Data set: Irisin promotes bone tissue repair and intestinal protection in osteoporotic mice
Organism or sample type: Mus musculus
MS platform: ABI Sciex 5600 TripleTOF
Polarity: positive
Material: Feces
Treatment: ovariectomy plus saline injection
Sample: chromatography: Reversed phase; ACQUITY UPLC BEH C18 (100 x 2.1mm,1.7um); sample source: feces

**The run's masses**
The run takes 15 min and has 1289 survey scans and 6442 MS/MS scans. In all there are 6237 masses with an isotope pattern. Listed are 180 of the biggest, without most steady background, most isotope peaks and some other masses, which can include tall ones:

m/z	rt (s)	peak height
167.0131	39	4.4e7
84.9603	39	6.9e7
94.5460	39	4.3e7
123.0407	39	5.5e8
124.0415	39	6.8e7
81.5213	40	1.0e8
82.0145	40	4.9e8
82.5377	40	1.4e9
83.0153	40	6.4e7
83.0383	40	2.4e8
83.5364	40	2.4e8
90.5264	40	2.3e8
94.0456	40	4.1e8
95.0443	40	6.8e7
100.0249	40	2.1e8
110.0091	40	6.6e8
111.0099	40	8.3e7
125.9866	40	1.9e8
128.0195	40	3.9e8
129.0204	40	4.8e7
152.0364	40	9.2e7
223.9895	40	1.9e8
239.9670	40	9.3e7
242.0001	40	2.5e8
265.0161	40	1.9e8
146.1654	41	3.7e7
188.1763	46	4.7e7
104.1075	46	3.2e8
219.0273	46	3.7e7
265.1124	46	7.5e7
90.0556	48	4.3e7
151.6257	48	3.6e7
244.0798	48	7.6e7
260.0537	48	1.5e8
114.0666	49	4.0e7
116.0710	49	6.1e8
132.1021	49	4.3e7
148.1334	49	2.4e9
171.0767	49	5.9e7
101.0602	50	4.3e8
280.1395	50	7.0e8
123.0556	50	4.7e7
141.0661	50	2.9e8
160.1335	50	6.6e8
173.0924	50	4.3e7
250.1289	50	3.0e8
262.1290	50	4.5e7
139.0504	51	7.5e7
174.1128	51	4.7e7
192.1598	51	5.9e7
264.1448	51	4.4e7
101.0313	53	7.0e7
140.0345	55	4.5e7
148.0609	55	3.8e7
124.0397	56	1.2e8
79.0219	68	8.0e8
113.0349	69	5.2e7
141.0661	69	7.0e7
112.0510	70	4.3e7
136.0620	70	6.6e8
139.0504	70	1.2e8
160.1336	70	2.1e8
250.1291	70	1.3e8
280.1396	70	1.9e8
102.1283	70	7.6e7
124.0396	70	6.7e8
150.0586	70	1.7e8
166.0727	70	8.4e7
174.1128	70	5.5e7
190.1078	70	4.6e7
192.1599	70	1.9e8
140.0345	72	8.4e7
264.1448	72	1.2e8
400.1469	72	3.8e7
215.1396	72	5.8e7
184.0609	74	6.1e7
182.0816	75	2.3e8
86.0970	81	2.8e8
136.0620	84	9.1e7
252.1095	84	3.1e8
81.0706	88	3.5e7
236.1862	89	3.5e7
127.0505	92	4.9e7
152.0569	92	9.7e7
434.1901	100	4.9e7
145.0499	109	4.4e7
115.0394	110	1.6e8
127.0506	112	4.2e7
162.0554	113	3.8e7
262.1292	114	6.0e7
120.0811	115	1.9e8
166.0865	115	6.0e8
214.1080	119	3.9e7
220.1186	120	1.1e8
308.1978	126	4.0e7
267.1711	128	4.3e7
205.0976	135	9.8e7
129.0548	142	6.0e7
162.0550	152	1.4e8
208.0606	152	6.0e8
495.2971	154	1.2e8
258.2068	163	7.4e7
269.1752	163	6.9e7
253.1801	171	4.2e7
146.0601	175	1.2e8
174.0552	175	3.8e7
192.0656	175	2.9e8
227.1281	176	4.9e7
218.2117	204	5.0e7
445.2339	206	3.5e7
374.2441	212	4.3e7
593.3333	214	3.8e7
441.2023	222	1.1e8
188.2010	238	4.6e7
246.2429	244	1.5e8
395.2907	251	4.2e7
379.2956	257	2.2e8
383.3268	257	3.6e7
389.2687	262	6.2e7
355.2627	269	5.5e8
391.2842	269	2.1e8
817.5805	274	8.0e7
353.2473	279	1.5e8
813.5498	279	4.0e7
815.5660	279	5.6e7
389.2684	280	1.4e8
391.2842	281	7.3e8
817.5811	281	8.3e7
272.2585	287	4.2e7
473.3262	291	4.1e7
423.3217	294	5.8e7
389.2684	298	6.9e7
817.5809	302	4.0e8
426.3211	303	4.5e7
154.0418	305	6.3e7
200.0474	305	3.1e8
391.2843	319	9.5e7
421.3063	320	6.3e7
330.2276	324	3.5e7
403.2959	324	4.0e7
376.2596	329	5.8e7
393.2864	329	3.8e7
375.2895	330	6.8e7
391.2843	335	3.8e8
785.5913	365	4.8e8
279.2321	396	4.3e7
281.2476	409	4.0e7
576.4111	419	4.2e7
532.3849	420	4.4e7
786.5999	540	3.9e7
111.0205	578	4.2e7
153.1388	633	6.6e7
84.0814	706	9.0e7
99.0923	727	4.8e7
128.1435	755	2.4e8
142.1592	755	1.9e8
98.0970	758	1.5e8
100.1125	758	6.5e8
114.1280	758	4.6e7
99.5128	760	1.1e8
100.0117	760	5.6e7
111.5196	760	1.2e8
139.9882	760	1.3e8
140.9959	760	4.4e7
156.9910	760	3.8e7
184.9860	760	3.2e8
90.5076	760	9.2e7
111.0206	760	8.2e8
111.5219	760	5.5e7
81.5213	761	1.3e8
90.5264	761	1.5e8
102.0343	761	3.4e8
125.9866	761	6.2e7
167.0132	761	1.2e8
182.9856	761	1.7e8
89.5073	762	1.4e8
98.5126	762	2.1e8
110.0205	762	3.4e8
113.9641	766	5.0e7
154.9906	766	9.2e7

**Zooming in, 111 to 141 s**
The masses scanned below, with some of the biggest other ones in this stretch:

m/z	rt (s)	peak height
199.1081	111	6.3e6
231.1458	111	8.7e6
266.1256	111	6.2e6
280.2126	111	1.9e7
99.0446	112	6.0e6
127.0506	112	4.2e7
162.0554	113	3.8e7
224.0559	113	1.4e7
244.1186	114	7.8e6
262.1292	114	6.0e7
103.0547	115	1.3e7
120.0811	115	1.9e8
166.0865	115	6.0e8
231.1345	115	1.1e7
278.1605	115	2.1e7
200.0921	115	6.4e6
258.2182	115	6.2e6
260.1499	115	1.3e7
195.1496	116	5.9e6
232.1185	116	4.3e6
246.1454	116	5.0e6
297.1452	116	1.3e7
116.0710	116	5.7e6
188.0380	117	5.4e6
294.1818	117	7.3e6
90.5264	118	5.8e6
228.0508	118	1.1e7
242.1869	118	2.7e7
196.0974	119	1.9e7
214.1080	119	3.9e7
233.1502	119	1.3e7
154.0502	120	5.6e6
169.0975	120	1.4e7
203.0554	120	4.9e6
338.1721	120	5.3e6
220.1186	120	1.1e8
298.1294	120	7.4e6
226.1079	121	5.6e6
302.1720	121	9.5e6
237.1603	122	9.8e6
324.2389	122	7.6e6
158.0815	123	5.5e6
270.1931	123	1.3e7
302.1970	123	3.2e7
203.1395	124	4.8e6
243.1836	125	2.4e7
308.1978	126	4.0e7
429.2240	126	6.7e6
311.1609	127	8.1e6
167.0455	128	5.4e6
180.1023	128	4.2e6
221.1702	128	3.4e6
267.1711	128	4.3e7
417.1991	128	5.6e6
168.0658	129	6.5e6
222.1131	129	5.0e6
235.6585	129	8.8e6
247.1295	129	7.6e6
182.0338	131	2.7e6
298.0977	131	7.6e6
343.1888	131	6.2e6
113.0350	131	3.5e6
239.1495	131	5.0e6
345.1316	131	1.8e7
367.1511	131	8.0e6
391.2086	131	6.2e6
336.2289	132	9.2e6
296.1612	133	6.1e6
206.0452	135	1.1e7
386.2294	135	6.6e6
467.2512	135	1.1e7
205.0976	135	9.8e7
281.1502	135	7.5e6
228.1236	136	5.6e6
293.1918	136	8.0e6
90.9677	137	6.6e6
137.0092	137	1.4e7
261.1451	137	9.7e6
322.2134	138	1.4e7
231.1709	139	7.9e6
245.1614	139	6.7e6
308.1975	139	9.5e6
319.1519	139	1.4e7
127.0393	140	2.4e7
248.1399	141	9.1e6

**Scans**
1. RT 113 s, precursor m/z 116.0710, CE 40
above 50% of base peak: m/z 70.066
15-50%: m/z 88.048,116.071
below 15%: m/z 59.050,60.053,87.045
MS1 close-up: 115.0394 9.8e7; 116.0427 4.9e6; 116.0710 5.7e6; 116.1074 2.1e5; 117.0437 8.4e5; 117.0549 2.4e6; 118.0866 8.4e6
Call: Ion formula C5H10NO2+; adduct and structure open. May be an in-source fragment. Estimated probability 1.00.
Annotated peaks:
  116.071 = C5H10NO2+ precursor
  87.045 = C4H7O2+
  70.066 = C4H8N+
  59.050 = C3H7O+

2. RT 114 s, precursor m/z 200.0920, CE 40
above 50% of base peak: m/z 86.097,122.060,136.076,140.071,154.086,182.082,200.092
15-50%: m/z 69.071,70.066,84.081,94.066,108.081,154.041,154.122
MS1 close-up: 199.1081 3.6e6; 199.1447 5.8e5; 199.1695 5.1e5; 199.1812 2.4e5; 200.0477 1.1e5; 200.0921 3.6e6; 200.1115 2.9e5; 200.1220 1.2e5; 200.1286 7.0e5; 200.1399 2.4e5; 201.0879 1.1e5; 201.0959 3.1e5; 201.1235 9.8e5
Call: Likely formula C9H13NO4 ([M+H]+, ion C9H14NO4+). Estimated probability 0.72.
Annotated peaks:
  200.092 = C9H14NO4+ precursor
  182.082 = C9H12NO3+
  154.086 = C8H12NO2+
  140.071 = C7H10NO2+
  136.076 = C8H10NO+
  122.060 = C7H8NO+
  108.081 = C7H10N+
  94.066 = C6H8N+
  86.097 = C5H12N+
  84.081 = C5H10N+
  70.066 = C4H8N+
  69.071 = C5H9+

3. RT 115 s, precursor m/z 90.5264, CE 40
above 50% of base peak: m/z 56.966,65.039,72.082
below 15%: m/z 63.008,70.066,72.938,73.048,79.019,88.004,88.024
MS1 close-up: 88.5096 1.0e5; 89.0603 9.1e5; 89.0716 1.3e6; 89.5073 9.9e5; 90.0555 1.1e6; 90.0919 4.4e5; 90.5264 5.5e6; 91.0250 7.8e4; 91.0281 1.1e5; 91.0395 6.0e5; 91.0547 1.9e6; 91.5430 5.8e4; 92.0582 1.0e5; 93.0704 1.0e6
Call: No confident formula. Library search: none.

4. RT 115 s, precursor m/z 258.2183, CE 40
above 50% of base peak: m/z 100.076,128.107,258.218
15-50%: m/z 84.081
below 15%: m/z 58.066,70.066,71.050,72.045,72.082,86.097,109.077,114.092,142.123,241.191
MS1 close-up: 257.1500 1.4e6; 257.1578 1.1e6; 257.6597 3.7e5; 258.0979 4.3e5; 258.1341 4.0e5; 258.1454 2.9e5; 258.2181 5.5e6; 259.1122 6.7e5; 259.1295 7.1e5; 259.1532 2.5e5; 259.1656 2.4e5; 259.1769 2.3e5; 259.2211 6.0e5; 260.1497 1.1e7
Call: Likely formula C13H27N3O2 ([M+H]+, ion C13H28N3O2+). Estimated probability 0.83.
Possible structures for C13H27N3O2 [M+H]+ (probability):
  CCCC(=O)NCCCCNCCCNC(C)=O (in silico): 12%
  CCCC(=O)NCCCNCCCCNC(C)=O (in silico): 7%
  not listed: 81%
Annotated peaks:
  258.218 = C13H28N3O2+ precursor
  241.191 = C13H25N2O2+
  142.123 = C8H16NO+
  128.107 = C7H14NO+
  114.092 = C6H12NO+
  109.077 = C6H9N2+
  100.076 = C5H10NO+
  86.097 = C5H12N+
  84.081 = C5H10N+
  72.082 = C4H10N+
  72.045 = C3H6NO+
  71.050 = C4H7O+
  70.066 = C4H8N+
  58.066 = C3H8N+

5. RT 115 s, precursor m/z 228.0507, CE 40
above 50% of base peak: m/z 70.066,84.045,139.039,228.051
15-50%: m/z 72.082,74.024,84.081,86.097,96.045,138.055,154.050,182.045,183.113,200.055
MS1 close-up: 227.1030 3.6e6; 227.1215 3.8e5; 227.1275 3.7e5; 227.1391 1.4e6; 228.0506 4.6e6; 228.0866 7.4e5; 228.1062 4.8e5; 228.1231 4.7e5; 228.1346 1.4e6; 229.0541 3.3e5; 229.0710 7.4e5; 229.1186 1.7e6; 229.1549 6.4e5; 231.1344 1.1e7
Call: Ion formula C9H10NO6+; adduct and structure open. Estimated probability 0.99.
Annotated peaks:
  228.051 = C9H10NO6+ precursor
  200.055 = C8H10NO5+
  182.045 = C8H8NO4+
  154.050 = C7H8NO3+
  139.039 = C7H7O3+
  138.055 = C7H8NO2+
  96.045 = C5H6NO+
  84.045 = C4H6NO+
  74.024 = C2H4NO2+

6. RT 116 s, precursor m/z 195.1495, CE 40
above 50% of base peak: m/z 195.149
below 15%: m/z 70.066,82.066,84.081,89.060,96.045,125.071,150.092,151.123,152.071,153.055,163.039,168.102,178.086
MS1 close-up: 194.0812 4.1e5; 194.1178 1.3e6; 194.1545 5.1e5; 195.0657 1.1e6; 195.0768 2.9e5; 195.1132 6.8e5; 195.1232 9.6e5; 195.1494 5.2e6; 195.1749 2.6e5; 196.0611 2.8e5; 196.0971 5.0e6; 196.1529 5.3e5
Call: Ion formula probably C11H19N2O+. The call may need more than this one scan.

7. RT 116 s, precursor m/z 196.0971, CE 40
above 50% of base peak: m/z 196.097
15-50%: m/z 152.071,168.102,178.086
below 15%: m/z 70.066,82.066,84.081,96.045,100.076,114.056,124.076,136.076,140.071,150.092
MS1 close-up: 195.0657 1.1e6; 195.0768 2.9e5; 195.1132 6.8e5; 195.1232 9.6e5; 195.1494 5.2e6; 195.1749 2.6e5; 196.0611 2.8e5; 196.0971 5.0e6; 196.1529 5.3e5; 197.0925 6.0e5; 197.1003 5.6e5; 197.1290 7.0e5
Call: Ion formula C10H14NO3+; adduct and structure open. Estimated probability 0.99.
Annotated peaks:
  196.097 = C10H14NO3+ precursor
  178.086 = C10H12NO2+
  168.102 = C9H14NO2+
  152.071 = C8H10NO2+
  150.092 = C9H12NO+
  140.071 = C7H10NO2+
  136.076 = C8H10NO+
  124.076 = C7H10NO+
  114.056 = C5H8NO2+
  100.076 = C5H10NO+
  96.045 = C5H6NO+
  84.081 = C5H10N+
  82.066 = C5H8N+
  70.066 = C4H8N+

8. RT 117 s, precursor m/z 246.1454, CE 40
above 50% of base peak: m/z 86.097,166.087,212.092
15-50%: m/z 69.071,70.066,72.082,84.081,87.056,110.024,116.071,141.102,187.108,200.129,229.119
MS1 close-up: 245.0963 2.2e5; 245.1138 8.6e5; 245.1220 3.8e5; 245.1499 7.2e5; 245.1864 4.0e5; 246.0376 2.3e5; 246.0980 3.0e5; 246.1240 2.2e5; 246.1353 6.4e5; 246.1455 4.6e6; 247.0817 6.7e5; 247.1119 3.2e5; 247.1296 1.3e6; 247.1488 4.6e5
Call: Likely formula C10H19N3O4 ([M+H]+, ion C10H20N3O4+). Estimated probability 0.95.
Possible structures for C10H19N3O4 [M+H]+ (probability):
  Asparaginyl-Isoleucine, CCC(C)C(NC(=O)C(N)CC(N)=O)C(=O)O: 18%
  Asn-Leu, CC(C)CC(NC(=O)C(N)CC(N)=O)C(=O)O: 4%
  not listed: 78%
Annotated peaks:
  229.119 = C10H17N2O4+
  187.108 = C8H15N2O3+
  166.087 = C9H12NO2+
  141.102 = C7H13N2O+
  116.071 = C5H10NO2+
  110.024 = C5H4NO2+
  87.056 = C3H7N2O+
  86.097 = C5H12N+
  84.081 = C5H10N+
  72.082 = C4H10N+
  70.066 = C4H8N+
  69.071 = C5H9+

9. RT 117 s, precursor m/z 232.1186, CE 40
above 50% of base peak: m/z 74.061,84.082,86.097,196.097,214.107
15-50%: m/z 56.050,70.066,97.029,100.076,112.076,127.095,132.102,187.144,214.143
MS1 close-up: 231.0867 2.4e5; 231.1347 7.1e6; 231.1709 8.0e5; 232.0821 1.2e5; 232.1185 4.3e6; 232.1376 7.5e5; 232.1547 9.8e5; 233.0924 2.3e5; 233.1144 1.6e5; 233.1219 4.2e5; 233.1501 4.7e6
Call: Ion formula probably C10H18NO5+. Estimated probability 0.54.
Annotated peaks:
  214.107 = C10H16NO4+
  196.097 = C10H14NO3+
  132.102 = C6H14NO2+
  112.076 = C6H10NO+
  100.076 = C5H10NO+
  97.029 = C5H5O2+
  86.097 = C5H12N+
  84.082 = C5H10N+
  74.061 = C3H8NO+
  70.066 = C4H8N+
  56.050 = C3H6N+

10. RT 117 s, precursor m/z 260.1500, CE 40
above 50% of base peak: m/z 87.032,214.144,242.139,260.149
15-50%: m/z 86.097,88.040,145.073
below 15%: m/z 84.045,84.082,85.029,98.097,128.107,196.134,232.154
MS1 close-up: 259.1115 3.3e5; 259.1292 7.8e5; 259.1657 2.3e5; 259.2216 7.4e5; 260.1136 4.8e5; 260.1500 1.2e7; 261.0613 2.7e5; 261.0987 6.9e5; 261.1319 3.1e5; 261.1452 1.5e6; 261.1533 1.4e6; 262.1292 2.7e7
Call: Ion formula C12H22NO5+; adduct and structure open. Estimated probability 0.98.
Annotated peaks:
  260.149 = C12H22NO5+ precursor
  242.139 = C12H20NO4+
  232.154 = C11H22NO4+
  214.144 = C11H20NO3+
  196.134 = C11H18NO2+
  128.107 = C7H14NO+
  98.097 = C6H12N+
  88.040 = C3H6NO2+
  86.097 = C5H12N+
  85.029 = C4H5O2+
  84.082 = C5H10N+
  84.045 = C4H6NO+

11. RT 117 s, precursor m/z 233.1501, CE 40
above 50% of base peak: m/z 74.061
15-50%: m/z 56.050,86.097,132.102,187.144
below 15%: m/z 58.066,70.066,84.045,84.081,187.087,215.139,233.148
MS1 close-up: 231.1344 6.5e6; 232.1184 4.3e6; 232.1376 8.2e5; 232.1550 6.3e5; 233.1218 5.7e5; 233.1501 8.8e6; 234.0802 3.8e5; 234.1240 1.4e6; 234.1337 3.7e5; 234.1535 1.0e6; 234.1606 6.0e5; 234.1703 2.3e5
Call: Likely formula C10H20N2O4 ([M+H]+, ion C10H21N2O4+). Estimated probability 0.98.
Annotated peaks:
  233.148 = C10H21N2O4+ precursor
  215.139 = C10H19N2O3+
  187.144 = C9H19N2O2+
  132.102 = C6H14NO2+
  86.097 = C5H12N+
  84.081 = C5H10N+
  84.045 = C4H6NO+
  74.061 = C3H8NO+
  70.066 = C4H8N+
  58.066 = C3H8N+
  56.050 = C3H6N+

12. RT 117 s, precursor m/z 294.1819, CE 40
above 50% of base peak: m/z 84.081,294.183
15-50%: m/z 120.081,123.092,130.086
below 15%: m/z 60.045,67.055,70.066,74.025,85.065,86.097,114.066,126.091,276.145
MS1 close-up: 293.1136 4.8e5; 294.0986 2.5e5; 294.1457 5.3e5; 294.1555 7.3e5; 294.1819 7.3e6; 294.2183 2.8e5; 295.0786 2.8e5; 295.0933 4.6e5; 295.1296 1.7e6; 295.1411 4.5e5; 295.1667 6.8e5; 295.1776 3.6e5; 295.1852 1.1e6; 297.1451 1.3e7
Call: Ion formula probably C15H24N3O3+. Estimated probability 0.71.
Possible structures for C15H24N3O3 [M]+ (probability):
  CC(=O)NC(CCCC[n+]1ccc(N(C)C)cc1)C(=O)O (in silico): 14%
  not listed: 86%
Annotated peaks:
  294.183 = C15H24N3O3+ precursor
  130.086 = C6H12NO2+
  126.091 = C7H12NO+
  123.092 = C7H11N2+
  120.081 = C8H10N+
  114.066 = C4H8N3O+
  86.097 = C5H12N+
  85.065 = C5H9O+
  84.081 = C5H10N+
  74.025 = C2H4NO2+
  70.066 = C4H8N+
  67.055 = C5H7+
  60.045 = C2H6NO+

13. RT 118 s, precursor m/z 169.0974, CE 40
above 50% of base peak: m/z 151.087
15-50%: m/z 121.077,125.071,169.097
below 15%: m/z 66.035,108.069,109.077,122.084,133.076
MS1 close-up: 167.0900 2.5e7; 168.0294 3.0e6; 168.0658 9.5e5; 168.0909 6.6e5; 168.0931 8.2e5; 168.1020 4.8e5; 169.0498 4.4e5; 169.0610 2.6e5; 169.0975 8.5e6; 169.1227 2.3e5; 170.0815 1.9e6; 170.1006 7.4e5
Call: Likely formula C8H12N2O2 ([M+H]+, ion C8H13N2O2+). Estimated probability 0.98.
Possible structures for C8H12N2O2 [M+H]+ (probability):
  2-[5-(2-hydroxyethyl)pyrazin-2-yl]ethanol, OCCc1cnc(CCO)cn1: 5%
  Cc1cncc(CC(O)CO)n1 (in silico): 4%
  Cc1cnc(CC(O)CO)cn1 (in silico): 4%
  not listed: 87%
Annotated peaks:
  169.097 = C8H13N2O2+ precursor
  151.087 = C8H11N2O+
  133.076 = C8H9N2+
  125.071 = C6H9N2O+
  121.077 = C7H9N2+
  109.077 = C6H9N2+
  66.035 = C4H4N+

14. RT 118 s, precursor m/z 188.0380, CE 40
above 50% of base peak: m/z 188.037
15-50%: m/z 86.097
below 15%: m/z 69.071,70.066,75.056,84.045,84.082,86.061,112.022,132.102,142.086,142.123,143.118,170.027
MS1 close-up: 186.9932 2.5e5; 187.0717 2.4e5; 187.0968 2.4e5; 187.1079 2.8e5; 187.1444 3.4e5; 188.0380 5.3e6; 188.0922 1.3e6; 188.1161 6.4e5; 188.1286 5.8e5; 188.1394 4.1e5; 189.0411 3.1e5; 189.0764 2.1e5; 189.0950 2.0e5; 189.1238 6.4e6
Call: Ion formula probably C7H10NO3S+. The call may need more than this one scan.

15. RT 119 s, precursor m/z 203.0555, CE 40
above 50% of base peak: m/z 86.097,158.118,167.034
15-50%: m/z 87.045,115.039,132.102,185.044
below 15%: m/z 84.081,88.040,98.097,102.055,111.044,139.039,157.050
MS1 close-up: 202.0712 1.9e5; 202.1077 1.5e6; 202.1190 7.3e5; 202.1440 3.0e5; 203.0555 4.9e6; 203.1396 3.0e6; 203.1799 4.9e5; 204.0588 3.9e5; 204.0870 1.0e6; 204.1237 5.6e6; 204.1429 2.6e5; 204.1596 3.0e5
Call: Neutral losses: 2 H2O to 167.034, CH2O2 + H2O to 139.039. Fragments with one fitting formula: 139.039 C7H7O3+, 115.039 C5H7O3+, 87.045 C4H7O2+. No confident formula. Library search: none.

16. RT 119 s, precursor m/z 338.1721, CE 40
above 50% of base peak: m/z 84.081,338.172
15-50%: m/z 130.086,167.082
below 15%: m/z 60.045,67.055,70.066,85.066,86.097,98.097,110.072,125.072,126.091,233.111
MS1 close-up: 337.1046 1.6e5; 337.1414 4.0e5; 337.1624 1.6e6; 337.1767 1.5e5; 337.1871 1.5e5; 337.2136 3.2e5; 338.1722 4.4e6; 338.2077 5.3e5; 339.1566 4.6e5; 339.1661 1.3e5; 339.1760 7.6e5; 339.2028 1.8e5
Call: Ion formula probably C16H24N3O5+. Estimated probability 0.72.
Annotated peaks:
  338.172 = C16H24N3O5+ precursor
  167.082 = C8H11N2O2+
  130.086 = C6H12NO2+
  126.091 = C7H12NO+
  125.072 = C6H9N2O+
  110.072 = C5H8N3+
  98.097 = C6H12N+
  86.097 = C5H12N+
  85.066 = C5H9O+
  84.081 = C5H10N+
  70.066 = C4H8N+
  67.055 = C5H7+
  60.045 = C2H6NO+

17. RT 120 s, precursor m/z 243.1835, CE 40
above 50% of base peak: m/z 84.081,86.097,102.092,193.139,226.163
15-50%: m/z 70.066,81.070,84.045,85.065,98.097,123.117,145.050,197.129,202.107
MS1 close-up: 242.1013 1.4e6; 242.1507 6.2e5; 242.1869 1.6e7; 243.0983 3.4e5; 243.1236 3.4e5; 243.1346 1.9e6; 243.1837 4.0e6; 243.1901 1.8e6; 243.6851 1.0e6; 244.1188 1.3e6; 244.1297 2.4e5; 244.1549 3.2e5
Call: Reads as multiply charged ion. This ion alone may not settle the call. Estimated probability 0.90. The spectrum may be mixed.

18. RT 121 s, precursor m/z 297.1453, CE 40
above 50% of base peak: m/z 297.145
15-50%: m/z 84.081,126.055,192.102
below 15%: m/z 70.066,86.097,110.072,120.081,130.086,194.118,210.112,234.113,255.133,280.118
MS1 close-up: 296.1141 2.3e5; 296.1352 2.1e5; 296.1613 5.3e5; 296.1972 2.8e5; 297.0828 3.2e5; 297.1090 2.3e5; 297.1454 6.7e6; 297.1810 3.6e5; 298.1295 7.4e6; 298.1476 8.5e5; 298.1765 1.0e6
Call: Likely formula C14H20N2O5 ([M+H]+, ion C14H21N2O5+). Estimated probability 0.92. Class: Carboxylic acids and derivatives. This scan alone may not settle the call.
Possible structures for C14H20N2O5 [M+H]+ (probability):
  CC(=O)NC(CCCCn1cc(O)c(=O)cc1C)C(=O)O (in silico): 7%
  CC(=O)NC(CCCCn1ccc(=O)c(O)c1C)C(=O)O (in silico): 5%
  CC(=O)NC(CCCCNCC(=O)c1ccco1)C(=O)O (in silico): 4%
  not listed: 84%
Annotated peaks:
  297.145 = C14H21N2O5+ precursor
  280.118 = C14H18NO5+
  234.113 = C13H16NO3+
  194.118 = C11H16NO2+
  192.102 = C11H14NO2+
  130.086 = C6H12NO2+
  126.055 = C6H8NO2+
  120.081 = C8H10N+
  86.097 = C5H12N+
  84.081 = C5H10N+
  70.066 = C4H8N+

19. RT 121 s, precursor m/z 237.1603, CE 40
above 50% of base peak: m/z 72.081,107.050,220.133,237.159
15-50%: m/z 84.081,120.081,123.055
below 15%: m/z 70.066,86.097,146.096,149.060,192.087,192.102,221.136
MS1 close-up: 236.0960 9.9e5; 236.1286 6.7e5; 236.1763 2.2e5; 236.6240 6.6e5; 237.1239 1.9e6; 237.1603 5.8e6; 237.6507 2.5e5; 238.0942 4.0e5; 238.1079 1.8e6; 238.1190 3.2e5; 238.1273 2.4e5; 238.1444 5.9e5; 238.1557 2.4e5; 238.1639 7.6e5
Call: Tentatively N-(4-aminobutyl)-3-(4-hydroxyphenyl)propanimidic acid, NCCCCNC(=O)CCc1ccc(O)cc1 (C13H20N2O2, [M+H]+). Estimated probability 0.61.
Possible structures for C13H20N2O2 [M+H]+ (probability):
  N-(4-aminobutyl)-3-(4-hydroxyphenyl)propanimidic acid, NCCCCNC(=O)CCc1ccc(O)cc1: 61%
  N-(4-aminobutyl)-3-(2-hydroxyphenyl)propanamide, NCCCCNC(=O)CCc1ccccc1O: 4%
  not listed: 35%
Annotated peaks:
  237.159 = C13H21N2O2+ precursor
  220.133 = C13H18NO2+
  192.102 = C11H14NO2+
  149.060 = C9H9O2+
  146.096 = C10H12N+
  123.055 = C6H7N2O+
  120.081 = C8H10N+
  107.050 = C7H7O+
  86.097 = C5H12N+
  84.081 = C5H10N+
  72.081 = C4H10N+
  70.066 = C4H8N+

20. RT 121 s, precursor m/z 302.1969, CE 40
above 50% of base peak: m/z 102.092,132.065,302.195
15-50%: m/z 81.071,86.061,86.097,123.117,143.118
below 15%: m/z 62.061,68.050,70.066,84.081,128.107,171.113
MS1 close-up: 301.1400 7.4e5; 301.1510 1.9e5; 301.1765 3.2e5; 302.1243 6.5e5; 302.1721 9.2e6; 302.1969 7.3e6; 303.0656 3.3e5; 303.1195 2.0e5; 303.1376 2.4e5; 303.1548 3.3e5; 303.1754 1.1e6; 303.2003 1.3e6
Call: Formula candidates: C15H28NO5+ 0.70. Top candidate: [M+H]+ of C15H27NO5. If C15H28NO5+: fragment formulas: 132.065 C5H10NO3+, 128.107 C7H14NO+, 123.117 C9H15+, 102.092 C5H12NO+, 86.097 C5H12N+, 86.061 C4H8NO+, 84.081 C5H10N+, 81.071 C6H9+, 70.066 C4H8N+, 68.050 C4H6N+, 62.061 C2H8NO+. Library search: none. The spectrum may be mixed.

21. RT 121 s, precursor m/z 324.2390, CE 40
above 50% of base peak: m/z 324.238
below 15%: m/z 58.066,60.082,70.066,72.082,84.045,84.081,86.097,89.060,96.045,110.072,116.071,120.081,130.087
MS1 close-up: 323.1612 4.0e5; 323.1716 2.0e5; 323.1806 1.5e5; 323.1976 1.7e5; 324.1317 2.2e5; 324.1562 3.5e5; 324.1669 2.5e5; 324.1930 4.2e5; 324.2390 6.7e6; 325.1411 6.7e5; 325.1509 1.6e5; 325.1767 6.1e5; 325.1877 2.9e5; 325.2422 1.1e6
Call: Fragments with one fitting formula: 120.081 C8H10N+, 116.071 C5H10NO2+, 96.045 C5H6NO+, 89.060 C4H9O2+, 86.097 C5H12N+, 84.081 C5H10N+, 84.045 C4H6NO+, 72.082 C4H10N+, 70.066 C4H8N+, 60.082 C3H10N+, 58.066 C3H8N+. Formula candidates: C15H34NO6+ 0.63. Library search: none.

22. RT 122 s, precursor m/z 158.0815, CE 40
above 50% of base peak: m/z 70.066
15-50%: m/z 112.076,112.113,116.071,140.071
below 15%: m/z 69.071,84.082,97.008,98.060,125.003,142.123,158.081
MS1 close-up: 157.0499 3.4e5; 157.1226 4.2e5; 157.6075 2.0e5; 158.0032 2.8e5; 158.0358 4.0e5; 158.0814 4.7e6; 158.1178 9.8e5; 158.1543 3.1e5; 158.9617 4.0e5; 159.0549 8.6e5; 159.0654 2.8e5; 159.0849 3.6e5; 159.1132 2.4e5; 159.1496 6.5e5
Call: [M+H]+ of C7H11NO3, probably N-acetylproline, CC(=O)N1CCCC1C(=O)O. Estimated probability 0.81.
Possible structures for C7H11NO3 [M+H]+ (probability):
  N-acetylproline, CC(=O)N1CCCC1C(=O)O: 81%
  not listed: 19%
Annotated peaks:
  158.081 = C7H12NO3+ precursor
  140.071 = C7H10NO2+
  116.071 = C5H10NO2+
  112.076 = C6H10NO+
  98.060 = C5H8NO+
  84.082 = C5H10N+
  70.066 = C4H8N+ pyrrolinium (proline/pyrrolidine immonium)
  69.071 = C5H9+

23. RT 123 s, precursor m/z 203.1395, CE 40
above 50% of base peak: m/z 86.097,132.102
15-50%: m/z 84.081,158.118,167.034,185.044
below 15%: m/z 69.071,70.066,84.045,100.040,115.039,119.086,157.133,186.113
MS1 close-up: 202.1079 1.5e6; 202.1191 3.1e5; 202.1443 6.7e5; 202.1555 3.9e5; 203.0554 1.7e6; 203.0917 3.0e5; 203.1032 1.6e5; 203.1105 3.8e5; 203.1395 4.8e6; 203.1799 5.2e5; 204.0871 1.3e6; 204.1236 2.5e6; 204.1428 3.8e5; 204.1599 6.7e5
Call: Likely formula C9H18N2O3 ([M+H]+, ion C9H19N2O3+). Estimated probability 0.89.
Possible structures for C9H18N2O3 [M+H]+ (probability):
  Ala-Leu, CC(C)CC(NC(=O)C(C)N)C(=O)O: 7%
  2-(3-aminopropanoylamino)-3-methylpentanoic acid, CCC(C)C(NC(=O)CCN)C(=O)O: 5%
  Ala-Ile, CCC(C)C(NC(=O)C(C)N)C(=O)O: 4%
  not listed: 84%
Annotated peaks:
  186.113 = C9H16NO3+
  158.118 = C8H16NO2+
  132.102 = C6H14NO2+
  115.039 = C5H7O3+
  100.040 = C4H6NO2+
  86.097 = C5H12N+
  84.081 = C5H10N+
  84.045 = C4H6NO+
  70.066 = C4H8N+
  69.071 = C5H9+

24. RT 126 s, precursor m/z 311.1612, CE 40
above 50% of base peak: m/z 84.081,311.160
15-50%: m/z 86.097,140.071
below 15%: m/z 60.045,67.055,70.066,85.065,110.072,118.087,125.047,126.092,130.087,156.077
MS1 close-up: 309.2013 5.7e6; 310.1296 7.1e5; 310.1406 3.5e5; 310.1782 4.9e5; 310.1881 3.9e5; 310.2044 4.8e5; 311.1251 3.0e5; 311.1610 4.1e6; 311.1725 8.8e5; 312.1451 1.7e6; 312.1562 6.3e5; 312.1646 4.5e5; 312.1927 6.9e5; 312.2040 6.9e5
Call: Likely formula C15H22N2O5 ([M+H]+, ion C15H23N2O5+). Estimated probability 0.84.
Annotated peaks:
  311.160 = C15H23N2O5+ precursor
  140.071 = C7H10NO2+
  130.087 = C6H12NO2+
  126.092 = C7H12NO+
  125.047 = C6H7NO2+•
  118.087 = C5H12NO2+
  86.097 = C5H12N+
  85.065 = C5H9O+
  84.081 = C5H10N+
  70.066 = C4H8N+
  67.055 = C5H7+
  60.045 = C2H6NO+

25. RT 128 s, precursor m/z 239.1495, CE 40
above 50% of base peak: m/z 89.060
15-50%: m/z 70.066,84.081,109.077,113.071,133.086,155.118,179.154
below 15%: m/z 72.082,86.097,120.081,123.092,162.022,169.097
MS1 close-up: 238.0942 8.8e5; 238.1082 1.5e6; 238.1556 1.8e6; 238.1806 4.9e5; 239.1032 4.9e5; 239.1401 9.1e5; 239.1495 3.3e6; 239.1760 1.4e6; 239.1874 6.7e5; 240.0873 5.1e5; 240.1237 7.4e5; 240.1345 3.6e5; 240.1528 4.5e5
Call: Fragments with one fitting formula: 123.092 C7H11N2+, 120.081 C8H10N+, 113.071 C5H9N2O+, 109.077 C6H9N2+, 89.060 C4H9O2+, 86.097 C5H12N+, 84.081 C5H10N+, 72.082 C4H10N+, 70.066 C4H8N+. No confident formula. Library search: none. The spectrum may be mixed.

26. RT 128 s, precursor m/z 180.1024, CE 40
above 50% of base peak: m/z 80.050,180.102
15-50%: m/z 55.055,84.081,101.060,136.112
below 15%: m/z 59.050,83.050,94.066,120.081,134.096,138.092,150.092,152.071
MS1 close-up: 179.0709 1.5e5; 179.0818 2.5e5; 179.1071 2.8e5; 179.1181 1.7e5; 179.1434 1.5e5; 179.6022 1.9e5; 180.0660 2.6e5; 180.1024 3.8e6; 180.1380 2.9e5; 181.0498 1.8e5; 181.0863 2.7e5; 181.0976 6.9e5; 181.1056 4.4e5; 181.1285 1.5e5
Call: Tentatively carboxybutylpyridinium, O=C(O)CCCC[n+]1ccccc1 (C10H14NO2, [M]+). Estimated probability 0.65.
Possible structures for C10H14NO2 [M]+ (probability):
  carboxybutylpyridinium, O=C(O)CCCC[n+]1ccccc1: 65%
  not listed: 35%
Annotated peaks:
  180.102 = C10H14NO2+ precursor
  152.071 = C8H10NO2+
  150.092 = C9H12NO+
  138.092 = C8H12NO+
  136.112 = C9H14N+
  134.096 = C9H12N+
  120.081 = C8H10N+
  101.060 = C5H9O2+
  94.066 = C6H8N+
  84.081 = C5H10N+
  83.050 = C5H7O+
  80.050 = C5H6N+
  59.050 = C3H7O+
  55.055 = C4H7+

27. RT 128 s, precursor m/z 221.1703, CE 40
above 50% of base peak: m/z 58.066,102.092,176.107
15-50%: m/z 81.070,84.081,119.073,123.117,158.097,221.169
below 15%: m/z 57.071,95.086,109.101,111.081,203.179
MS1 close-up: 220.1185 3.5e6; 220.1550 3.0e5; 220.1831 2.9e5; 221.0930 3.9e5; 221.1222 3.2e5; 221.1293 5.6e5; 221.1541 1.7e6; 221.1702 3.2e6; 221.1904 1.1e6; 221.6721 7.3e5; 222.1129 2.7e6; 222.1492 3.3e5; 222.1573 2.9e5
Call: Fragments with one fitting formula: 102.092 C5H12NO+, 58.066 C3H8N+, 57.071 C4H9+. No confident formula. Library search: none. The spectrum may be mixed.

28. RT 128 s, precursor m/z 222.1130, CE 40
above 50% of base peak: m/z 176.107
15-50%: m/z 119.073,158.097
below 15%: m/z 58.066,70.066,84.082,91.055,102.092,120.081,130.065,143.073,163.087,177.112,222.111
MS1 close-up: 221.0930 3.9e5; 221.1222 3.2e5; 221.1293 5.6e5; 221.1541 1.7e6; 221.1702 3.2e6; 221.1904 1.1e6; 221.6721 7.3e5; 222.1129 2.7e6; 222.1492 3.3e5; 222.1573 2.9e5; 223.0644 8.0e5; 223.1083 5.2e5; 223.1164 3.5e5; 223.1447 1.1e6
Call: Tentatively 2-(2-oxopropylamino)-3-phenylpropanoic acid, CC(=O)CNC(Cc1ccccc1)C(=O)O (C12H15NO3, [M+H]+). Estimated probability 0.61. Class: Carboxylic acids and derivatives.
Possible structures for C12H15NO3 [M+H]+ (probability):
  2-(2-oxopropylamino)-3-phenylpropanoic acid, CC(=O)CNC(Cc1ccccc1)C(=O)O: 61%
  not listed: 39%
Annotated peaks:
  222.111 = C12H16NO3+ precursor
  176.107 = C11H14NO+
  158.097 = C11H12N+
  130.065 = C9H8N+
  120.081 = C8H10N+
  119.073 = C8H9N+•
  102.092 = C5H12NO+
  91.055 = C7H7+
  84.082 = C5H10N+
  70.066 = C4H8N+
  58.066 = C3H8N+

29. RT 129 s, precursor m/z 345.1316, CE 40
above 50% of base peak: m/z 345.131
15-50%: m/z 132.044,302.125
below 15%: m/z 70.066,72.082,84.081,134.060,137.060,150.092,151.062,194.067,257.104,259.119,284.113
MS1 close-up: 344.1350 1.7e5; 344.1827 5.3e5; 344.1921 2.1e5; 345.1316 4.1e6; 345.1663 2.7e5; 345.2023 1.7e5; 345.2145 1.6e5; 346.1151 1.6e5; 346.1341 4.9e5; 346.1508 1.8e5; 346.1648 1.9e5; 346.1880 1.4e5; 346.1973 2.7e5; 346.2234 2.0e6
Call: Fragments with one fitting formula: 84.081 C5H10N+, 72.082 C4H10N+, 70.066 C4H8N+. No confident formula. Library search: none.

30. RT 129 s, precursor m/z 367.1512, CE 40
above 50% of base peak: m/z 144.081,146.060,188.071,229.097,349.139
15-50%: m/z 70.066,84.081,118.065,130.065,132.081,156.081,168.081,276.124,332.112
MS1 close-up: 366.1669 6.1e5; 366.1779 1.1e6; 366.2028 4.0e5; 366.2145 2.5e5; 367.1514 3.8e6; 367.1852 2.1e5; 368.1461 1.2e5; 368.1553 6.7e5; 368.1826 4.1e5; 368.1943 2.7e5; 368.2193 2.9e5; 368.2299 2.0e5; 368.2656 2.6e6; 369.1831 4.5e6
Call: Tentatively 1-beta-D-Glucopyranosyl-L-tryptophan, NC(Cc1cn(C2OC(CO)C(O)C(O)C2O)c2ccccc12)C(=O)O (C17H22N2O7, [M+H]+). Estimated probability 0.68.
Possible structures for C17H22N2O7 [M+H]+ (probability):
  1-beta-D-Glucopyranosyl-L-tryptophan, NC(Cc1cn(C2OC(CO)C(O)C(O)C2O)c2ccccc12)C(=O)O: 68%
  Tryptophan 2-C-mannoside, NC(Cc1c(C2OC(CO)C(O)C(O)C2O)[nH]c2ccccc12)C(=O)O: 9%
  not listed: 23%
Annotated peaks:
  349.139 = C17H21N2O6+
  276.124 = C15H18NO4+
  188.071 = C11H10NO2+
  168.081 = C12H10N+
  156.081 = C11H10N+
  146.060 = C9H8NO+
  144.081 = C10H10N+
  132.081 = C9H10N+
  130.065 = C9H8N+
  118.065 = C8H8N+
  84.081 = C5H10N+
  70.066 = C4H8N+

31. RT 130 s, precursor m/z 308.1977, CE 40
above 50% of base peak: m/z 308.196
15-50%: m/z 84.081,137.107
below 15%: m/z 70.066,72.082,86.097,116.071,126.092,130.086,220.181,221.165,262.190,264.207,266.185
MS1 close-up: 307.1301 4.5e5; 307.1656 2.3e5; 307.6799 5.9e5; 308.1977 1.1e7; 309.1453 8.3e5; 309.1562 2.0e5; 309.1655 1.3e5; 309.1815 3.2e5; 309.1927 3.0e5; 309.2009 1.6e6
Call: Ion formula probably C16H26N3O3+. Estimated probability 0.78.
Annotated peaks:
  308.196 = C16H26N3O3+ precursor
  221.165 = C13H21N2O+
  220.181 = C13H22N3+
  137.107 = C8H13N2+
  130.086 = C6H12NO2+
  126.092 = C7H12NO+
  116.071 = C5H10NO2+
  86.097 = C5H12N+
  84.081 = C5H10N+
  72.082 = C4H10N+
  70.066 = C4H8N+

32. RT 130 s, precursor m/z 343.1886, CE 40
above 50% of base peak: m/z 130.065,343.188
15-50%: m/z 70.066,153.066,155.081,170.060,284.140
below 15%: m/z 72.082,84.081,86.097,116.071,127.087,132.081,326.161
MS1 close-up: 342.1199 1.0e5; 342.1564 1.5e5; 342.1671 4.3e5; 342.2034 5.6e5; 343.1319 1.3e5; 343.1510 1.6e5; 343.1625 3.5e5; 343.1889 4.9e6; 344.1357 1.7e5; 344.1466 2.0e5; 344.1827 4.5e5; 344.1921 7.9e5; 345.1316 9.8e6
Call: [M+H]+ of C17H22N6O2; a weak lead is NC(N)=NCCCC1NC(=O)C(Cc2c[nH]c3ccccc23)NC1=O or something close to it. Estimated probability 0.53.
Annotated peaks:
  343.188 = C17H23N6O2+ precursor
  326.161 = C17H20N5O2+
  284.140 = C16H18N3O2+
  170.060 = C11H8NO+
  155.081 = C7H11N2O2+
  153.066 = C7H9N2O2+
  132.081 = C9H10N+
  130.065 = C9H8N+
  127.087 = C6H11N2O+
  116.071 = C5H10NO2+
  86.097 = C5H12N+
  84.081 = C5H10N+
  72.082 = C4H10N+
  70.066 = C4H8N+

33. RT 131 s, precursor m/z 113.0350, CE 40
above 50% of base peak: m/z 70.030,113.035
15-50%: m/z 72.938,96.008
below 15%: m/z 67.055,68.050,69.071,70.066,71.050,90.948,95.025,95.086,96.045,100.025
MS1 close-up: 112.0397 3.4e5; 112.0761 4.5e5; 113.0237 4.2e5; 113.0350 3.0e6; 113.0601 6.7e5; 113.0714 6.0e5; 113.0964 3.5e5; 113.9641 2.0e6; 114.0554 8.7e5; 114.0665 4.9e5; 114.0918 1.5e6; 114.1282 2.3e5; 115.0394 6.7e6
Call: Likely formula C4H4N2O2 ([M+H]+, ion C4H5N2O2+). Estimated probability 0.99.
Possible structures for C4H4N2O2 [M+H]+ (probability):
  Uracil, O=c1cc[nH]c(=O)[nH]1: 31%
  not listed: 69%
Annotated peaks:
  113.035 = C4H5N2O2+ precursor
  96.008 = C4H2NO2+
  95.025 = C4H3N2O+
  70.030 = C3H4NO+

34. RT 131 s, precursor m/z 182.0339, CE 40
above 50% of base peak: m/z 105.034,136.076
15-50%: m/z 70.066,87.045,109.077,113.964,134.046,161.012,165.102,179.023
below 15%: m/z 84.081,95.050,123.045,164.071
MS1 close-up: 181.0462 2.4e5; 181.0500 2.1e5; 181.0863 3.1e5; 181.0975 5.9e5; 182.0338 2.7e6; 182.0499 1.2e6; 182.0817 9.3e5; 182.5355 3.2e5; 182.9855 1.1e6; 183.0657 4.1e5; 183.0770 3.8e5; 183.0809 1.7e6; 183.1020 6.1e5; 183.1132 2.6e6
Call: No confident formula. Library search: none. The spectrum may be mixed.

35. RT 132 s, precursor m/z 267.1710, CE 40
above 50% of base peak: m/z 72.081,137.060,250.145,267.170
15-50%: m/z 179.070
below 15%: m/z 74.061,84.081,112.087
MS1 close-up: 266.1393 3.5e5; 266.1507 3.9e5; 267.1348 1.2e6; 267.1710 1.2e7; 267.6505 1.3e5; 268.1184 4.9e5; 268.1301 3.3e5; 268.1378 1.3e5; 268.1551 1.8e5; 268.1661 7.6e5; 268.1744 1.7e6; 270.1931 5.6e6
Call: [M+H]+ of C14H22N2O3, probably COc1cc(CCC(=O)NCCCCN)ccc1O. Estimated probability 0.76.
Possible structures for C14H22N2O3 [M+H]+ (probability):
  COc1cc(CCC(=O)NCCCCN)ccc1O: 76%
  not listed: 24%
Annotated peaks:
  267.170 = C14H23N2O3+ precursor
  250.145 = C14H20NO3+
  179.070 = C10H11O3+
  137.060 = C8H9O2+
  84.081 = C5H10N+
  74.061 = C3H8NO+
  72.081 = C4H10N+

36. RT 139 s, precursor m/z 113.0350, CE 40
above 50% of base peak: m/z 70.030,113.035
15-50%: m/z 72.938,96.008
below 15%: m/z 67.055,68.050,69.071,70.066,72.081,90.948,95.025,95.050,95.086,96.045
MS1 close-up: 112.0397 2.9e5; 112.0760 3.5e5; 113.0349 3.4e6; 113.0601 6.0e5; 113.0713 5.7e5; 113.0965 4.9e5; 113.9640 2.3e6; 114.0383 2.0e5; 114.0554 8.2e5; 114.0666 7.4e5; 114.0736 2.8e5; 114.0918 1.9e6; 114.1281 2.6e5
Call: Likely formula C4H4N2O2 ([M+H]+, ion C4H5N2O2+). Estimated probability 0.99. Class: Diazines.
Possible structures for C4H4N2O2 [M+H]+ (probability):
  Uracil, O=c1cc[nH]c(=O)[nH]1: 31%
  not listed: 69%
Annotated peaks:
  113.035 = C4H5N2O2+ precursor
  96.008 = C4H2NO2+
  95.025 = C4H3N2O+
  70.030 = C3H4NO+

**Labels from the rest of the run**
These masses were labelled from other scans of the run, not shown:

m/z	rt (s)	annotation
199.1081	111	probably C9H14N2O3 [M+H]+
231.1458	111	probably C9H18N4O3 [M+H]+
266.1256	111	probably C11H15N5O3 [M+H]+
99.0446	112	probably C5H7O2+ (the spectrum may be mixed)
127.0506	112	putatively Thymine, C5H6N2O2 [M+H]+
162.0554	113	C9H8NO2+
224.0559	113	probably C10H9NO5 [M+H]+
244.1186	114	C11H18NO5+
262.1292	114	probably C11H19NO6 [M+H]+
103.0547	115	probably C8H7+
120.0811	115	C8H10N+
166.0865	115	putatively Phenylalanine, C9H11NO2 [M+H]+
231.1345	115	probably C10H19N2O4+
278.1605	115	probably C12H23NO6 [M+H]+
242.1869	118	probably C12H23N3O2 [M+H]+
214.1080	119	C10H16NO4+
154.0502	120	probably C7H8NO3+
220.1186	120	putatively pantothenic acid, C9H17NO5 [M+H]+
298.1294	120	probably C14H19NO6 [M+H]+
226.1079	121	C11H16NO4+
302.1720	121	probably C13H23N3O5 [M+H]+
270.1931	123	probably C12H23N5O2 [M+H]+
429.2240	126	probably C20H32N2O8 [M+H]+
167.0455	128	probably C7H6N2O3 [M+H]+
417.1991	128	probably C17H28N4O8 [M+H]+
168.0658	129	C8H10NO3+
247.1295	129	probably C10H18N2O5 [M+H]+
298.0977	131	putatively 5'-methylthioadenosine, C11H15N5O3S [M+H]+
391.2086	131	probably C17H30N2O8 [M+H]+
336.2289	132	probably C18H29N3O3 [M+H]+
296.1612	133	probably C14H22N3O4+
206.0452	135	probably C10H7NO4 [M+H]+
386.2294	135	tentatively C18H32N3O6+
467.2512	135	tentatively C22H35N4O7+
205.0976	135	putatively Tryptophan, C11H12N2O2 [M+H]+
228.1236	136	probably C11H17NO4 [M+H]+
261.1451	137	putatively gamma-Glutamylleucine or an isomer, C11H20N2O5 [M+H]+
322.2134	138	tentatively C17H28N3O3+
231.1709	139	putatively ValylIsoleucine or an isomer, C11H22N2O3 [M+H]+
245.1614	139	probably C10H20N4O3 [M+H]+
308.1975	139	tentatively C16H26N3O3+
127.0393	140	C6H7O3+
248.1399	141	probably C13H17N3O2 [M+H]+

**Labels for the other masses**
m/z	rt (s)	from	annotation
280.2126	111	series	likely a PEG-type polymer or detergent, one of a series with steps of C2H4O
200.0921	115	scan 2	probably C9H13NO4 [M+H]+
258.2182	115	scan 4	probably C13H27N3O2 [M+H]+
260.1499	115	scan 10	C12H22NO5+
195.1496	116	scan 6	tentatively C11H19N2O+
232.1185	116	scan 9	tentatively C10H18NO5+
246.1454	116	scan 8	probably C10H19N3O4 [M+H]+
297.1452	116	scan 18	probably C14H20N2O5 [M+H]+
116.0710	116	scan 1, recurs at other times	C5H10NO2+ (perhaps background, or a peak's tail)
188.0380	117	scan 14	tentatively C7H10NO3S+
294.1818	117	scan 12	tentatively C15H24N3O3+
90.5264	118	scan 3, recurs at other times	unlabelled (perhaps background, or a peak's tail)
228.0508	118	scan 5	C9H10NO6+
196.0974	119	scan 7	C10H14NO3+
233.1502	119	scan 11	probably C10H20N2O4 [M+H]+
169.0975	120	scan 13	probably C8H12N2O2 [M+H]+
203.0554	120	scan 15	unlabelled
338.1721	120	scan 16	tentatively C16H24N3O5+
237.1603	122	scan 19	tentatively N-(4-aminobutyl)-3-(4-hydroxyphenyl)propanimidic acid, C13H20N2O2 [M+H]+
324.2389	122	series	likely a PEG-type polymer or detergent, one of a series with steps of C2H4O
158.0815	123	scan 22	likely N-acetylproline, C7H11NO3 [M+H]+
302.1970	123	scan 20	unlabelled
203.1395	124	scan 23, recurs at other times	probably C9H18N2O3 [M+H]+ (perhaps background, or a peak's tail)
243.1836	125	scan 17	probably a multiply charged ion
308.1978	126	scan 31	tentatively C16H26N3O3+
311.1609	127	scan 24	probably C15H22N2O5 [M+H]+
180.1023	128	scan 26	tentatively carboxybutylpyridinium, C10H14NO2 [M]+
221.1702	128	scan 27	unlabelled
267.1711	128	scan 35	likely COc1cc(CCC(=O)NCCCCN)ccc1O, C14H22N2O3 [M+H]+
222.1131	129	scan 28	tentatively 2-(2-oxopropylamino)-3-phenylpropanoic acid, C12H15NO3 [M+H]+
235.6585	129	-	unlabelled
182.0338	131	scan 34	unlabelled
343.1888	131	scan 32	tentatively NC(N)=NCCCC1NC(=O)C(Cc2c[nH]c3ccccc23)NC1=O or an isomer, C17H22N6O2 [M+H]+
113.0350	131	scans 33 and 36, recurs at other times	probably C4H4N2O2 [M+H]+ (perhaps background, or a peak's tail)
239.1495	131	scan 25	unlabelled
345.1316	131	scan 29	unlabelled
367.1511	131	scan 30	tentatively 1-beta-D-Glucopyranosyl-L-tryptophan, C17H22N2O7 [M+H]+
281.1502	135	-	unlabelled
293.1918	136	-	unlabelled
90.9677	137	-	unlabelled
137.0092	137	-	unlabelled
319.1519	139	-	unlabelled